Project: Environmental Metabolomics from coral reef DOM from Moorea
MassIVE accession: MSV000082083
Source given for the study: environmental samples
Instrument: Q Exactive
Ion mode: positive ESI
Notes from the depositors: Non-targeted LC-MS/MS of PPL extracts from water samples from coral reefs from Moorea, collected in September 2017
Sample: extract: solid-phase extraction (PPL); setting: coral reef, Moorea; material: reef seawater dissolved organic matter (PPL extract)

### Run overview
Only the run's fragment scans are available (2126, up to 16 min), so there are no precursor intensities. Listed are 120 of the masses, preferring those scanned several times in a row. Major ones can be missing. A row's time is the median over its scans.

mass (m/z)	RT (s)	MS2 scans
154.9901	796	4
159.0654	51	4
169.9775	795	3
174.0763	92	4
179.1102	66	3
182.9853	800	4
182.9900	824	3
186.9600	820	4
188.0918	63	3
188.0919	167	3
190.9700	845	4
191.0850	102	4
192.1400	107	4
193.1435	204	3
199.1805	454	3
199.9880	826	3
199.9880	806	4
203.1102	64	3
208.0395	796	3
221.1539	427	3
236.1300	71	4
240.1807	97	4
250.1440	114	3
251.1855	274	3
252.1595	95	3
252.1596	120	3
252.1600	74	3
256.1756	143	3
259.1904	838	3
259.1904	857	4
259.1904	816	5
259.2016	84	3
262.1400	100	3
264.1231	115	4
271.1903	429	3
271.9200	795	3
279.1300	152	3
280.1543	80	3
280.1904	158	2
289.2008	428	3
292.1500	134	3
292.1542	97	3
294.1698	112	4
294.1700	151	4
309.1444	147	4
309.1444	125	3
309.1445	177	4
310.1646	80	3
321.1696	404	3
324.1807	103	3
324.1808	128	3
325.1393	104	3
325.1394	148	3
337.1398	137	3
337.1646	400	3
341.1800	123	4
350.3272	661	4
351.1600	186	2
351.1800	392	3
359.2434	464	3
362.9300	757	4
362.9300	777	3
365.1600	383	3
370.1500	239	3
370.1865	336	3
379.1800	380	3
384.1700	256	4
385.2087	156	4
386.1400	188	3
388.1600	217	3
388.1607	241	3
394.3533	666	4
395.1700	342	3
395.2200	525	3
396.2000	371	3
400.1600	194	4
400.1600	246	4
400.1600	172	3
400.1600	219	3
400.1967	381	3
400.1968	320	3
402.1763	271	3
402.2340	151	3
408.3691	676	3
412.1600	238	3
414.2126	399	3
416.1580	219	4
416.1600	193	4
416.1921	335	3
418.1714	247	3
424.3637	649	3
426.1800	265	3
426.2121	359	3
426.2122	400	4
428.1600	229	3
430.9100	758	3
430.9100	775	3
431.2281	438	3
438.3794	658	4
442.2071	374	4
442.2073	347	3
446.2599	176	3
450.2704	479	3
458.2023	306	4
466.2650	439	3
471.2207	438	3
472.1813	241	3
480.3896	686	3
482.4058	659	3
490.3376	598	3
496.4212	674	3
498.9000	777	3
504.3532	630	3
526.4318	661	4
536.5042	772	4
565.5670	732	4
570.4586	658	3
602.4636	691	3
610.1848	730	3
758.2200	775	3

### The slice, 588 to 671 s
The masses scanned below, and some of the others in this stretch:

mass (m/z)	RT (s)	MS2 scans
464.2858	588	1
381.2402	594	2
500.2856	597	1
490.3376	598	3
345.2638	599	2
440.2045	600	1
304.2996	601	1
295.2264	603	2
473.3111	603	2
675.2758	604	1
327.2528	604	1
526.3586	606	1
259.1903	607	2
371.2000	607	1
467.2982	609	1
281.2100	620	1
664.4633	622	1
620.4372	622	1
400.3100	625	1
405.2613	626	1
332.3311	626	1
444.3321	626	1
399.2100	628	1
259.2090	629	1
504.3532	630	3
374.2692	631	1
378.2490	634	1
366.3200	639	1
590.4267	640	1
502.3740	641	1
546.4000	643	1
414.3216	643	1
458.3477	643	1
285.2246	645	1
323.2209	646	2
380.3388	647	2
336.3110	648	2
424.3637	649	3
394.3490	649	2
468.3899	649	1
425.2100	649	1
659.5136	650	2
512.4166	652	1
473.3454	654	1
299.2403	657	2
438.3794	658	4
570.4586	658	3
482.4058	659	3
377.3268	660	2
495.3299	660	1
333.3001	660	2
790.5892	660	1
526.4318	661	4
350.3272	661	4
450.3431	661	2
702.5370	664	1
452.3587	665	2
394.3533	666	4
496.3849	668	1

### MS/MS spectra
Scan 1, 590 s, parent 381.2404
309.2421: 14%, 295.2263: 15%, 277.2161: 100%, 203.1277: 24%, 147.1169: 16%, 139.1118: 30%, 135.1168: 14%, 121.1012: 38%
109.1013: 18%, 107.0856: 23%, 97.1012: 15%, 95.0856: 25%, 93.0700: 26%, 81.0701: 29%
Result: Fragments with one fitting formula: 147.1169 C11H15+, 139.1118 C9H15O+, 135.1168 C10H15+, 121.1012 C9H13+, 109.1013 C8H13+, 107.0856 C8H11+, 97.1012 C7H13+, 95.0856 C7H11+, 93.0700 C7H9+, 81.0701 C6H9+. Tentative formulas, best first: C18H38O6P+, score 0.34; C23H34NaO3+, score 0.10. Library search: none.

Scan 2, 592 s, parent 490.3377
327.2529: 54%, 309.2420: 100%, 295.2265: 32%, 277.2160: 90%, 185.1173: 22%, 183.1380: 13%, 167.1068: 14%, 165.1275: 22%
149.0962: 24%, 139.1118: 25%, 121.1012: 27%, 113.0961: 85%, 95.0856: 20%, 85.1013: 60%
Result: Tentative formulas, best first: C25H48NO8+, score 0.72. If C25H48NO8+: peaks explained: 327.2529 C19H35O4+, 309.2420 C19H33O3+, 295.2265 C18H31O3+, 185.1173 C10H17O3+, 183.1380 C11H19O2+, 167.1068 C10H15O2+, 165.1275 C11H17O+, 149.0962 C10H13O+, 139.1118 C9H15O+, 121.1012 C9H13+, 113.0961 C7H13O+, 95.0856 C7H11+, 85.1013 C6H13+. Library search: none.

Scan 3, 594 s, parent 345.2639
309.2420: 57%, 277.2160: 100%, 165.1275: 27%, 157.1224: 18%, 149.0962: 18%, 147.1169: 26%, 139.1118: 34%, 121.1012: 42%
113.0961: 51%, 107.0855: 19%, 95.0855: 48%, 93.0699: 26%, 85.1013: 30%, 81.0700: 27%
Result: Tentatively the lipid FA 18:1;O3 methyl ester (C19H36O5, [M+H]+). (p = 0.54).
Peaks: 81.0700: C6H9+; 85.1013: C6H13+; 93.0699: C7H9+; 95.0855: C7H11+; 107.0855: C8H11+; 113.0961: C7H13O+; 121.1012: C9H13+; 139.1118: C9H15O+; 147.1169: C11H15+; 149.0962: C10H13O+; 157.1224: C9H17O2+; 165.1275: C11H17O+; 277.2160: C18H29O2+; 309.2420: C19H33O3+

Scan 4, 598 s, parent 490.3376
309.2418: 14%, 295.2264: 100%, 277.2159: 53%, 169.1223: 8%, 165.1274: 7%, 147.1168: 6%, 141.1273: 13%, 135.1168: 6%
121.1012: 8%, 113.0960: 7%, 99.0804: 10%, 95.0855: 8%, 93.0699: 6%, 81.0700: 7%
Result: Tentative formulas, best first: C25H48NO8+, score 0.75. If C25H48NO8+: assigned ions: 309.2418 C19H33O3+, 295.2264 C18H31O3+, 169.1223 C10H17O2+, 165.1274 C11H17O+, 147.1168 C11H15+, 141.1273 C9H17O+, 135.1168 C10H15+, 121.1012 C9H13+, 113.0960 C7H13O+, 99.0804 C6H11O+, 95.0855 C7H11+, 93.0699 C7H9+, 81.0700 C6H9+. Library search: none.

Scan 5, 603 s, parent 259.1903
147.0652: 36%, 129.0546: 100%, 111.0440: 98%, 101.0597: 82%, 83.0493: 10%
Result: Likely Mono(2-ethylhexyl) adipate, CCCCC(CC)COC(=O)CCCCC(=O)O or a close isomer (C14H26O4, [M+H]+). (p = 0.82).
Ranked candidates for C14H26O4 [M+H]+: Mono(2-ethylhexyl) adipate, CCCCC(CC)COC(=O)CCCCC(=O)O (20%); Diisobutyl adipate, CC(C)COC(=O)CCCCC(=O)OCC(C)C (4%); something else (76%)
Peaks: 83.0493: C5H7O+; 101.0597: C5H9O2+; 111.0440: C6H7O2+; 129.0546: C6H9O3+; 147.0652: C6H11O4+

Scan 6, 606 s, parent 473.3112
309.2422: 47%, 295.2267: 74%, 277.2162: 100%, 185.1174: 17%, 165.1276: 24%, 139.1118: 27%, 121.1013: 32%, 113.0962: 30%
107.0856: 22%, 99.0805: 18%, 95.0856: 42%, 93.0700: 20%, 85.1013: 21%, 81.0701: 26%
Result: Tentative formulas, best first: C25H45O8+, score 0.88. The first would be C25H44O8 as [M+H]+. If C25H45O8+: fragments: 309.2422 C19H33O3+, 295.2267 C18H31O3+, 277.2162 C18H29O2+, 185.1174 C10H17O3+, 165.1276 C11H17O+, 139.1118 C9H15O+, 121.1013 C9H13+, 113.0962 C7H13O+, 107.0856 C8H11+, 99.0805 C6H11O+, 95.0856 C7H11+, 93.0700 C7H9+, 85.1013 C6H13+, 81.0701 C6H9+. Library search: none.

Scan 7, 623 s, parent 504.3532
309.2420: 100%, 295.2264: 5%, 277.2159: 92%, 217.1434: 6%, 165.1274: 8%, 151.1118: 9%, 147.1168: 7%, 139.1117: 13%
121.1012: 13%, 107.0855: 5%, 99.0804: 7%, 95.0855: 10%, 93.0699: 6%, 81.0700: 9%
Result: Likely formula C26H46O8 ([M+NH4]+, ion C26H50NO8+). (p = 0.86).
Peaks: 81.0700: C6H9+; 93.0699: C7H9+; 95.0855: C7H11+; 99.0804: C6H11O+; 107.0855: C8H11+; 121.1012: C9H13+; 139.1117: C9H15O+; 147.1168: C11H15+; 151.1118: C10H15O+; 165.1274: C11H17O+; 217.1434: C11H21O4+; 277.2159: C18H29O2+; 295.2264: C18H31O3+; 309.2420: C19H33O3+

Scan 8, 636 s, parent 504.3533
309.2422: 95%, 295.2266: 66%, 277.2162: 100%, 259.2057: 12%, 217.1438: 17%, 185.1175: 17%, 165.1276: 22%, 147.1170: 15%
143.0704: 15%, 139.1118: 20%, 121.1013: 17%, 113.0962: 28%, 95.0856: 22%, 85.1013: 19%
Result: Likely formula C26H46O8 ([M+NH4]+, ion C26H50NO8+). (p = 0.88).
Peaks: 85.1013: C6H13+; 95.0856: C7H11+; 113.0962: C7H13O+; 121.1013: C9H13+; 139.1118: C9H15O+; 143.0704: C7H11O3+; 147.1170: C11H15+; 165.1276: C11H17O+; 185.1175: C10H17O3+; 217.1438: C11H21O4+; 259.2057: C18H27O+; 277.2162: C18H29O2+; 295.2266: C18H31O3+; 309.2422: C19H33O3+

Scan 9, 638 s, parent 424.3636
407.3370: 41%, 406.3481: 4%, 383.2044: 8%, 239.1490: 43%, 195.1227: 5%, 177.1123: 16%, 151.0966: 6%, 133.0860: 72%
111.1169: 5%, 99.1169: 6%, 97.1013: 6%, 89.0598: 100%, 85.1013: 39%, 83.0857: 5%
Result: Likely Laureth-5, CCCCCCCCCCCCOCCOCCOCCOCCOCCO or a close isomer (C22H46O6, [M+NH4]+). (p = 0.81). Likely class: Organooxygen compounds.
Peaks: 83.0857: C6H11+; 85.1013: C6H13+; 97.1013: C7H13+; 99.1169: C7H15+; 111.1169: C8H15+; 151.0966: C6H15O4+; 195.1227: C8H19O5+; 239.1490: C10H23O6+; 407.3370: C22H47O6+

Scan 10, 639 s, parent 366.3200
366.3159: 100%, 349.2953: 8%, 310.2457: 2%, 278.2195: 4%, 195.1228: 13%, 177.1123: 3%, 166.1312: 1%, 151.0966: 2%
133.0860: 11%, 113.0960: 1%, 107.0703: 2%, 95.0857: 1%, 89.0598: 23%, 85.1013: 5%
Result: Fragments with one fitting formula: 151.0966 C6H15O4+, 133.0860 C6H13O3+, 113.0960 C7H13O+, 107.0703 C4H11O3+, 89.0598 C4H9O2+, 85.1013 C6H13+. Often a marker: 133.0860 (polyethylene glycol unit), 89.0598 (polyethylene glycol unit); isomers are possible. No confident formula. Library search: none.

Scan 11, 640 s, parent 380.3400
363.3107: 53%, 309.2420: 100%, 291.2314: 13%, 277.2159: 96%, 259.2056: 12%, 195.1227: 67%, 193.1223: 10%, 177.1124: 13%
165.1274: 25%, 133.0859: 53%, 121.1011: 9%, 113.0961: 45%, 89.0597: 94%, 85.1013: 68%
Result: Fragments with one fitting formula: 165.1274 C11H17O+, 133.0859 C6H13O3+, 121.1011 C9H13+, 113.0961 C7H13O+, 89.0597 C4H9O2+, 85.1013 C6H13+. Often a marker: 133.0859 (polyethylene glycol unit), 89.0597 (polyethylene glycol unit); isomers are possible. No confident formula. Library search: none.

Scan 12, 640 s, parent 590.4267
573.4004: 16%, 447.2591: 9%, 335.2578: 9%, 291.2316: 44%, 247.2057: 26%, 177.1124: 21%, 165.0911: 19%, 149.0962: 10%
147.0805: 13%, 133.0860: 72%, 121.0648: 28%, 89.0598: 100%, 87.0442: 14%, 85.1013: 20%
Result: [M+NH4]+ of C31H56O9; a weak lead is CCCCCCCCCc1ccc(OCCOCCOCCOCCOCCOCCOCCOCCO)cc1 or something close to it. (p = 0.52). Likely class: Phenol ethers.
Ranked candidates for C31H56O9 [M+NH4]+: CCCCCCCCCc1ccc(OCCOCCOCCOCCOCCOCCOCCOCCO)cc1 (30%); CCCCCCC(C)(C)c1ccc(OCCOCCOCCOCCOCCOCCOCCOCCO)cc1 (20%); something else (50%)
Peaks: 85.1013: C6H13+; 87.0442: C4H7O2+; 121.0648: C8H9O+; 147.0805: C10H11O+; 149.0962: C10H13O+; 165.0911: C10H13O2+; 247.2057: C17H27O+; 291.2316: C19H31O2+; 447.2591: C22H39O9+; 573.4004: C31H57O9+

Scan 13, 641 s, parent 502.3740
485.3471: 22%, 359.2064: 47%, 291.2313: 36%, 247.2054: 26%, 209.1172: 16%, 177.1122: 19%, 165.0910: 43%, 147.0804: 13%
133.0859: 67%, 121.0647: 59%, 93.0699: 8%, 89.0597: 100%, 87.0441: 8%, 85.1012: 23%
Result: Likely formula C27H48O7 ([M+NH4]+, ion C27H52NO7+). (p = 1.00).
Ranked candidates for C27H48O7 [M+NH4]+: CCCCCCC(C)(C)c1ccc(OCCOCCOCCOCCOCCOCCO)cc1 (21%); CCCCCCCCCc1ccc(OCCOCCOCCOCCOCCOCCO)cc1 (14%); something else (65%)
Peaks: 85.1012: C6H13+; 87.0441: C4H7O2+; 93.0699: C7H9+; 121.0647: C8H9O+; 147.0804: C10H11O+; 165.0910: C10H13O2+; 209.1172: C12H17O3+; 247.2054: C17H27O+; 359.2064: C18H31O7+; 485.3471: C27H49O7+

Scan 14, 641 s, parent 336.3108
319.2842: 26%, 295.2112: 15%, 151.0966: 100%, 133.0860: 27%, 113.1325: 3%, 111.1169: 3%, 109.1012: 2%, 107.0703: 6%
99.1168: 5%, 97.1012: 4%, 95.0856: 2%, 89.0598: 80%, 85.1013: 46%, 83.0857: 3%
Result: Likely Triethylene Glycol Monododecyl Ether, CCCCCCCCCCCCOCCOCCOCCO or a close isomer (C18H38O4, [M+NH4]+). (p = 0.72).
Peaks: 85.1013: C6H13+; 99.1168: C7H15+; 107.0703: C4H11O3+; 151.0966: C6H15O4+; 319.2842: C18H39O4+

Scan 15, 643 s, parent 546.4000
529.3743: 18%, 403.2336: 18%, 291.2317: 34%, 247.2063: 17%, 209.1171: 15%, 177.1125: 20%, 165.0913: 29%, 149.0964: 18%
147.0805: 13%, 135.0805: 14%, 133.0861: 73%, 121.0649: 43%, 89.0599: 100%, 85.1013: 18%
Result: [M+NH4]+ of C29H52O8; a weak lead is CCCCCCCCCc1ccc(OCCOCCOCCOCCOCCOCCOCCO)cc1 or something close to it. (p = 0.52).
Ranked candidates for C29H52O8 [M+NH4]+: CCCCCCCCCc1ccc(OCCOCCOCCOCCOCCOCCOCCO)cc1 (22%); CCCCCCC(C)(C)c1ccc(OCCOCCOCCOCCOCCOCCOCCO)cc1 (18%); something else (60%)
Peaks: 85.1013: C6H13+; 121.0649: C8H9O+; 135.0805: C9H11O+; 147.0805: C10H11O+; 149.0964: C10H13O+; 165.0913: C10H13O2+; 209.1171: C12H17O3+; 247.2063: C17H27O+; 291.2317: C19H31O2+; 403.2336: C20H35O8+; 529.3743: C29H53O8+

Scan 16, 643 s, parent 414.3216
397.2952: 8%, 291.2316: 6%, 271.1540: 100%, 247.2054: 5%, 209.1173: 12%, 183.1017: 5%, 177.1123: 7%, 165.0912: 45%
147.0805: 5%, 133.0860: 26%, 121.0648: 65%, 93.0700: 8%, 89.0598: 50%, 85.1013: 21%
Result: Likely formula C23H40O5 ([M+NH4]+, ion C23H44NO5+). (p = 1.00).
Peaks: 85.1013: C6H13+; 93.0700: C7H9+; 121.0648: C8H9O+; 147.0805: C10H11O+; 165.0912: C10H13O2+; 183.1017: C10H15O3+; 209.1173: C12H17O3+; 271.1540: C14H23O5+; 397.2952: C23H41O5+

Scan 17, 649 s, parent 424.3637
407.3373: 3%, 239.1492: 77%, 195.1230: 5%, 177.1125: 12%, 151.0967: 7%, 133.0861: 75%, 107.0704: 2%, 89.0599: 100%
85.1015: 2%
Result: Likely Laureth-5, CCCCCCCCCCCCOCCOCCOCCOCCOCCO or a close isomer (C22H46O6, [M+NH4]+). (p = 0.80).
Peaks: 151.0967: C6H15O4+; 195.1230: C8H19O5+; 239.1492: C10H23O6+

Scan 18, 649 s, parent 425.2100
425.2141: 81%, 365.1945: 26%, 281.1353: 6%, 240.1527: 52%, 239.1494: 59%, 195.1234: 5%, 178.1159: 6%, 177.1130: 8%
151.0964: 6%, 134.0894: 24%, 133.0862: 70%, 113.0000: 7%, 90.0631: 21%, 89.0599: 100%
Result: Fragments with one fitting formula: 133.0862 C6H13O3+, 89.0599 C4H9O2+. Often a marker: 133.0862 (polyethylene glycol unit), 89.0599 (polyethylene glycol unit); isomers are possible. No confident formula. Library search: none.

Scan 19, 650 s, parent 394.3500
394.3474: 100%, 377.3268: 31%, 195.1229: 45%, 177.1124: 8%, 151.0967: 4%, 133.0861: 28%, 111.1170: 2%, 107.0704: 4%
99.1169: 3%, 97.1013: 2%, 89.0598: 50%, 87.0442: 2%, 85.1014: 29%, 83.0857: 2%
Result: Fragments with one fitting formula: 151.0967 C6H15O4+, 133.0861 C6H13O3+, 107.0704 C4H11O3+, 99.1169 C7H15+, 89.0598 C4H9O2+, 85.1014 C6H13+. Often a marker: 133.0861 (polyethylene glycol unit), 89.0598 (polyethylene glycol unit); isomers are possible. No confident formula. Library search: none.

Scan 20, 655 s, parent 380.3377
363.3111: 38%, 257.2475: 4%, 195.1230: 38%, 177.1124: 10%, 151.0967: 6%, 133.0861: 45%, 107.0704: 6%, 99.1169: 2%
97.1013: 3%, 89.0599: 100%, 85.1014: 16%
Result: Likely 3,6,9,12-Tetraoxatetracosan-1-ol, CCCCCCCCCCCCOCCOCCOCCOCCO or a close isomer (C20H42O5, [M+NH4]+). (p = 0.83).
Peaks: 85.1014: C6H13+; 107.0704: C4H11O3+; 151.0967: C6H15O4+; 195.1230: C8H19O5+; 363.3111: C20H43O5+

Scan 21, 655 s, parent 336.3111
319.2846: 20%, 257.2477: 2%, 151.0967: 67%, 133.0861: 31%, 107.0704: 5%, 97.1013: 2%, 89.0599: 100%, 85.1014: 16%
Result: Likely Triethylene Glycol Monododecyl Ether, CCCCCCCCCCCCOCCOCCOCCO or a close isomer (C18H38O4, [M+NH4]+). (p = 0.72).
Peaks: 85.1014: C6H13+; 107.0704: C4H11O3+; 151.0967: C6H15O4+; 319.2846: C18H39O4+

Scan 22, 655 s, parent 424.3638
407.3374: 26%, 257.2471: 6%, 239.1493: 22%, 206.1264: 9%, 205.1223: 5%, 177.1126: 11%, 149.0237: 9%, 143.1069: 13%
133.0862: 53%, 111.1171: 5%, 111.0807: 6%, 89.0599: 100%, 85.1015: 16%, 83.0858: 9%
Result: Likely Laureth-5, CCCCCCCCCCCCOCCOCCOCCOCCOCCO or a close isomer (C22H46O6, [M+NH4]+). (p = 0.80).
Peaks: 83.0858: C6H11+; 85.1015: C6H13+; 111.0807: C7H11O+; 111.1171: C8H15+; 143.1069: C8H15O2+; 239.1493: C10H23O6+; 407.3374: C22H47O6+

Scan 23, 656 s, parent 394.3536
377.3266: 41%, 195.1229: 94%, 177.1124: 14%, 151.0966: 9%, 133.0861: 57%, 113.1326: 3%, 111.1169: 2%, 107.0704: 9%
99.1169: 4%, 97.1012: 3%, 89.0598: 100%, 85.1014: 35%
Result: Losses from the precursor: NH3 to 377.3266. Fragments with one fitting formula: 151.0966 C6H15O4+, 133.0861 C6H13O3+, 107.0704 C4H11O3+, 89.0598 C4H9O2+, 85.1014 C6H13+. Often a marker: 133.0861 (polyethylene glycol unit), 89.0598 (polyethylene glycol unit); isomers are possible. No confident formula. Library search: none.

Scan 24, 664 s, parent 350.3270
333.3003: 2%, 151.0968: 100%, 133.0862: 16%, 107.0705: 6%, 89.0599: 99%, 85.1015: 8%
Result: [M+NH4]+ of C19H40O4; a weak lead is 2-[2-(2-tridecoxyethoxy)ethoxy]ethanol, CCCCCCCCCCCCCOCCOCCOCCO or something close to it. (p = 0.50). Likely class: Organooxygen compounds.
Peaks: 85.1015: C6H13+; 107.0705: C4H11O3+; 151.0968: C6H15O4+

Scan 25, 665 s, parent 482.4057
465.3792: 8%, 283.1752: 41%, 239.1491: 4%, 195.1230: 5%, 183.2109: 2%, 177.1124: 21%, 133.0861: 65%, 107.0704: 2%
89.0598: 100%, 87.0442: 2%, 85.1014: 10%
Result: Likely formula C25H52O7 ([M+NH4]+, ion C25H56NO7+). (p = 0.88).
Ranked candidates for C25H52O7 [M+NH4]+: CCCCCCCCCCCCCOCCOCCOCCOCCOCCOCCO (27%); CCCCCCCCCCCC(C)OCCOCCOCCOCCOCCOCCO (in silico) (8%); something else (65%)
Peaks: 85.1014: C6H13+; 195.1230: C8H19O5+; 239.1491: C10H23O6+; 283.1752: C12H27O7+; 465.3792: C25H53O7+

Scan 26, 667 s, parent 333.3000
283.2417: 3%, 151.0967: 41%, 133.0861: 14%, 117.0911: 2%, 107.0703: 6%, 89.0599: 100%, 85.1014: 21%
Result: Elutes with scan 24, and the two masses fit one molecule, C19H40O4, as [M+NH4]+ there and [M+H]+ here. [M+H]+ of C19H40O4; a weak lead is 2-[2-(2-tridecoxyethoxy)ethoxy]ethanol, CCCCCCCCCCCCCOCCOCCOCCO or something close to it. (p = 0.62).
Peaks: 85.1014: C6H13+; 107.0703: C4H11O3+; 151.0967: C6H15O4+

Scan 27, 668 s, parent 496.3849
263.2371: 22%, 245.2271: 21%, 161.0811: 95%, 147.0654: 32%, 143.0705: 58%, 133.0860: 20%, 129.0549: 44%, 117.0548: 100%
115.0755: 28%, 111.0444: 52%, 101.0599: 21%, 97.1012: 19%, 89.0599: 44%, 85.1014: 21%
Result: Likely formula C25H50O8 ([M+NH4]+, ion C25H54NO8+). This scan alone may not settle the call. (p = 0.92).
Ranked candidates for C25H50O8 [M+NH4]+: CCCCCCCCCCCCOCCOCCOCCOCCOCCOCC(=O)OC (24%); something else (76%)
Peaks: 85.1014: C6H13+; 89.0599: C4H9O2+; 97.1012: C7H13+; 101.0599: C5H9O2+; 111.0444: C6H7O2+; 115.0755: C6H11O2+; 117.0548: C5H9O3+; 129.0549: C6H9O3+; 133.0860: C6H13O3+; 143.0705: C7H11O3+; 147.0654: C6H11O4+; 161.0811: C7H13O4+; 245.2271: C18H29+; 263.2371: C18H31O+

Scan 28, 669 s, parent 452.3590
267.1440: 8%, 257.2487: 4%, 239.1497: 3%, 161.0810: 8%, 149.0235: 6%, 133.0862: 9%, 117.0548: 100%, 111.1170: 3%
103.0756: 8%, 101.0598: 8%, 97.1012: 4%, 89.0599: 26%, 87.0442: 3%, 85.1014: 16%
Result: [M+NH4]+ of C23H46O7; a weak lead is CCCCCCCCCCCCOCCOCCOCCOCCOCC(=O)OC or something close to it. (p = 0.60).
Peaks: 85.1014: C6H13+; 89.0599: C4H9O2+; 101.0598: C5H9O2+; 103.0756: C5H11O2+; 117.0548: C5H9O3+; 133.0862: C6H13O3+; 161.0810: C7H13O4+; 267.1440: C11H23O7+

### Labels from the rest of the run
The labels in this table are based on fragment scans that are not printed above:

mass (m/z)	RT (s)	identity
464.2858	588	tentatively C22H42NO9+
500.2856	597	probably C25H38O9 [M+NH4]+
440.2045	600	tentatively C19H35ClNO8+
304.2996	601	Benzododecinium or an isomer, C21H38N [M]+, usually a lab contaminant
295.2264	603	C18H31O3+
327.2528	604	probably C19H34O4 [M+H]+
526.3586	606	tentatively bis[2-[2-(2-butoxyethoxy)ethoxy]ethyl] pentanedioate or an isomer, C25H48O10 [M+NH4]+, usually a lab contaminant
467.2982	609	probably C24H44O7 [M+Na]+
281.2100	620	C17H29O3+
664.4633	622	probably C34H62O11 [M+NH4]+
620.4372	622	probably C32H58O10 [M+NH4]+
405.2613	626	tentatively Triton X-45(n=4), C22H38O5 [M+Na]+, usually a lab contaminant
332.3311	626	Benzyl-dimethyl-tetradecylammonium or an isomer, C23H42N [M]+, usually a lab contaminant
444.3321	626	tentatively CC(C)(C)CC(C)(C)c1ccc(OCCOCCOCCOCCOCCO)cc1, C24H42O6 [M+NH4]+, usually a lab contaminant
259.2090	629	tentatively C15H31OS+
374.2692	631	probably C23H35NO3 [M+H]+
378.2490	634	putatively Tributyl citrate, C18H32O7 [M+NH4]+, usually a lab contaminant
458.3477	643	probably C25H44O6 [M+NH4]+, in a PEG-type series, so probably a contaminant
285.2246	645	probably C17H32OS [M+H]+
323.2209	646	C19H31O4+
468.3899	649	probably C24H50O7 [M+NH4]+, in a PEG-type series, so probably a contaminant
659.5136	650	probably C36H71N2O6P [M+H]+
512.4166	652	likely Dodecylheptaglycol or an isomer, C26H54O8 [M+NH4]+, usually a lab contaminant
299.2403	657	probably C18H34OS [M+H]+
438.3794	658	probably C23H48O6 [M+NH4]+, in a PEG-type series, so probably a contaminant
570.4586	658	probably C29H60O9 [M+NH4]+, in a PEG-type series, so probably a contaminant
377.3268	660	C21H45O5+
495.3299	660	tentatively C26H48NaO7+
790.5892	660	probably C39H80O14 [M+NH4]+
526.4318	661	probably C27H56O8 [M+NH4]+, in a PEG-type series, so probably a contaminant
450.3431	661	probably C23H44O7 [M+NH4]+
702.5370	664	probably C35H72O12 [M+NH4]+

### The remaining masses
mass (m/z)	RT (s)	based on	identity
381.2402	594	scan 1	unknown
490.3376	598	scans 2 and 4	unknown
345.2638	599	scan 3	tentatively FA 18:1;O3 methyl ester, C19H36O5 [M+H]+
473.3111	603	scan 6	unknown
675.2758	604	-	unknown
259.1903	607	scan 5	likely Mono(2-ethylhexyl) adipate or an isomer, C14H26O4 [M+H]+, usually a lab contaminant
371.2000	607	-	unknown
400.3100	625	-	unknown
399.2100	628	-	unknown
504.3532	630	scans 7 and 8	probably C26H46O8 [M+NH4]+
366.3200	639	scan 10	unknown
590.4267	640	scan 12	tentatively CCCCCCCCCc1ccc(OCCOCCOCCOCCOCCOCCOCCOCCO)cc1 or an isomer, C31H56O9 [M+NH4]+, usually a lab contaminant
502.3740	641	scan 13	probably C27H48O7 [M+NH4]+, in a PEG-type series, so probably a contaminant
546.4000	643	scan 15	tentatively CCCCCCCCCc1ccc(OCCOCCOCCOCCOCCOCCOCCO)cc1 or an isomer, C29H52O8 [M+NH4]+, usually a lab contaminant
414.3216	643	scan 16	probably C23H40O5 [M+NH4]+, in a PEG-type series, so probably a contaminant
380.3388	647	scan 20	likely 3,6,9,12-Tetraoxatetracosan-1-ol or an isomer, C20H42O5 [M+NH4]+, usually a lab contaminant
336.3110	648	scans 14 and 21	likely Triethylene Glycol Monododecyl Ether or an isomer, C18H38O4 [M+NH4]+, usually a lab contaminant
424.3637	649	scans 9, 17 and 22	likely Laureth-5 or an isomer, C22H46O6 [M+NH4]+, usually a lab contaminant
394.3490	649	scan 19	unknown
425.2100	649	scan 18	unknown
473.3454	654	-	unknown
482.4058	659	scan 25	probably C25H52O7 [M+NH4]+, in a PEG-type series, so probably a contaminant
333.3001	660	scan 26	tentatively 2-[2-(2-tridecoxyethoxy)ethoxy]ethanol or an isomer, C19H40O4 [M+H]+, usually a lab contaminant
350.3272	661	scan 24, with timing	probably [M+NH4]+ of the molecule that gives 333.3001 (tentatively 2-[2-(2-tridecoxyethoxy)ethoxy]ethanol or an isomer), usually a lab contaminant
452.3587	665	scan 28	tentatively CCCCCCCCCCCCOCCOCCOCCOCCOCC(=O)OC or an isomer, C23H46O7 [M+NH4]+, usually a lab contaminant
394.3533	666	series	likely an ethoxylated polymer, one of a series 44.026 Da apart in neutral mass
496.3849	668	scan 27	probably C25H50O8 [M+NH4]+

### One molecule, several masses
- At 660 s, 2 masses probably come from one molecule, tentatively 2-[2-(2-tridecoxyethoxy)ethoxy]ethanol or an isomer (C19H40O4), usually a lab contaminant: 333.3001 [M+H]+ and 350.3272 [M+NH4]+.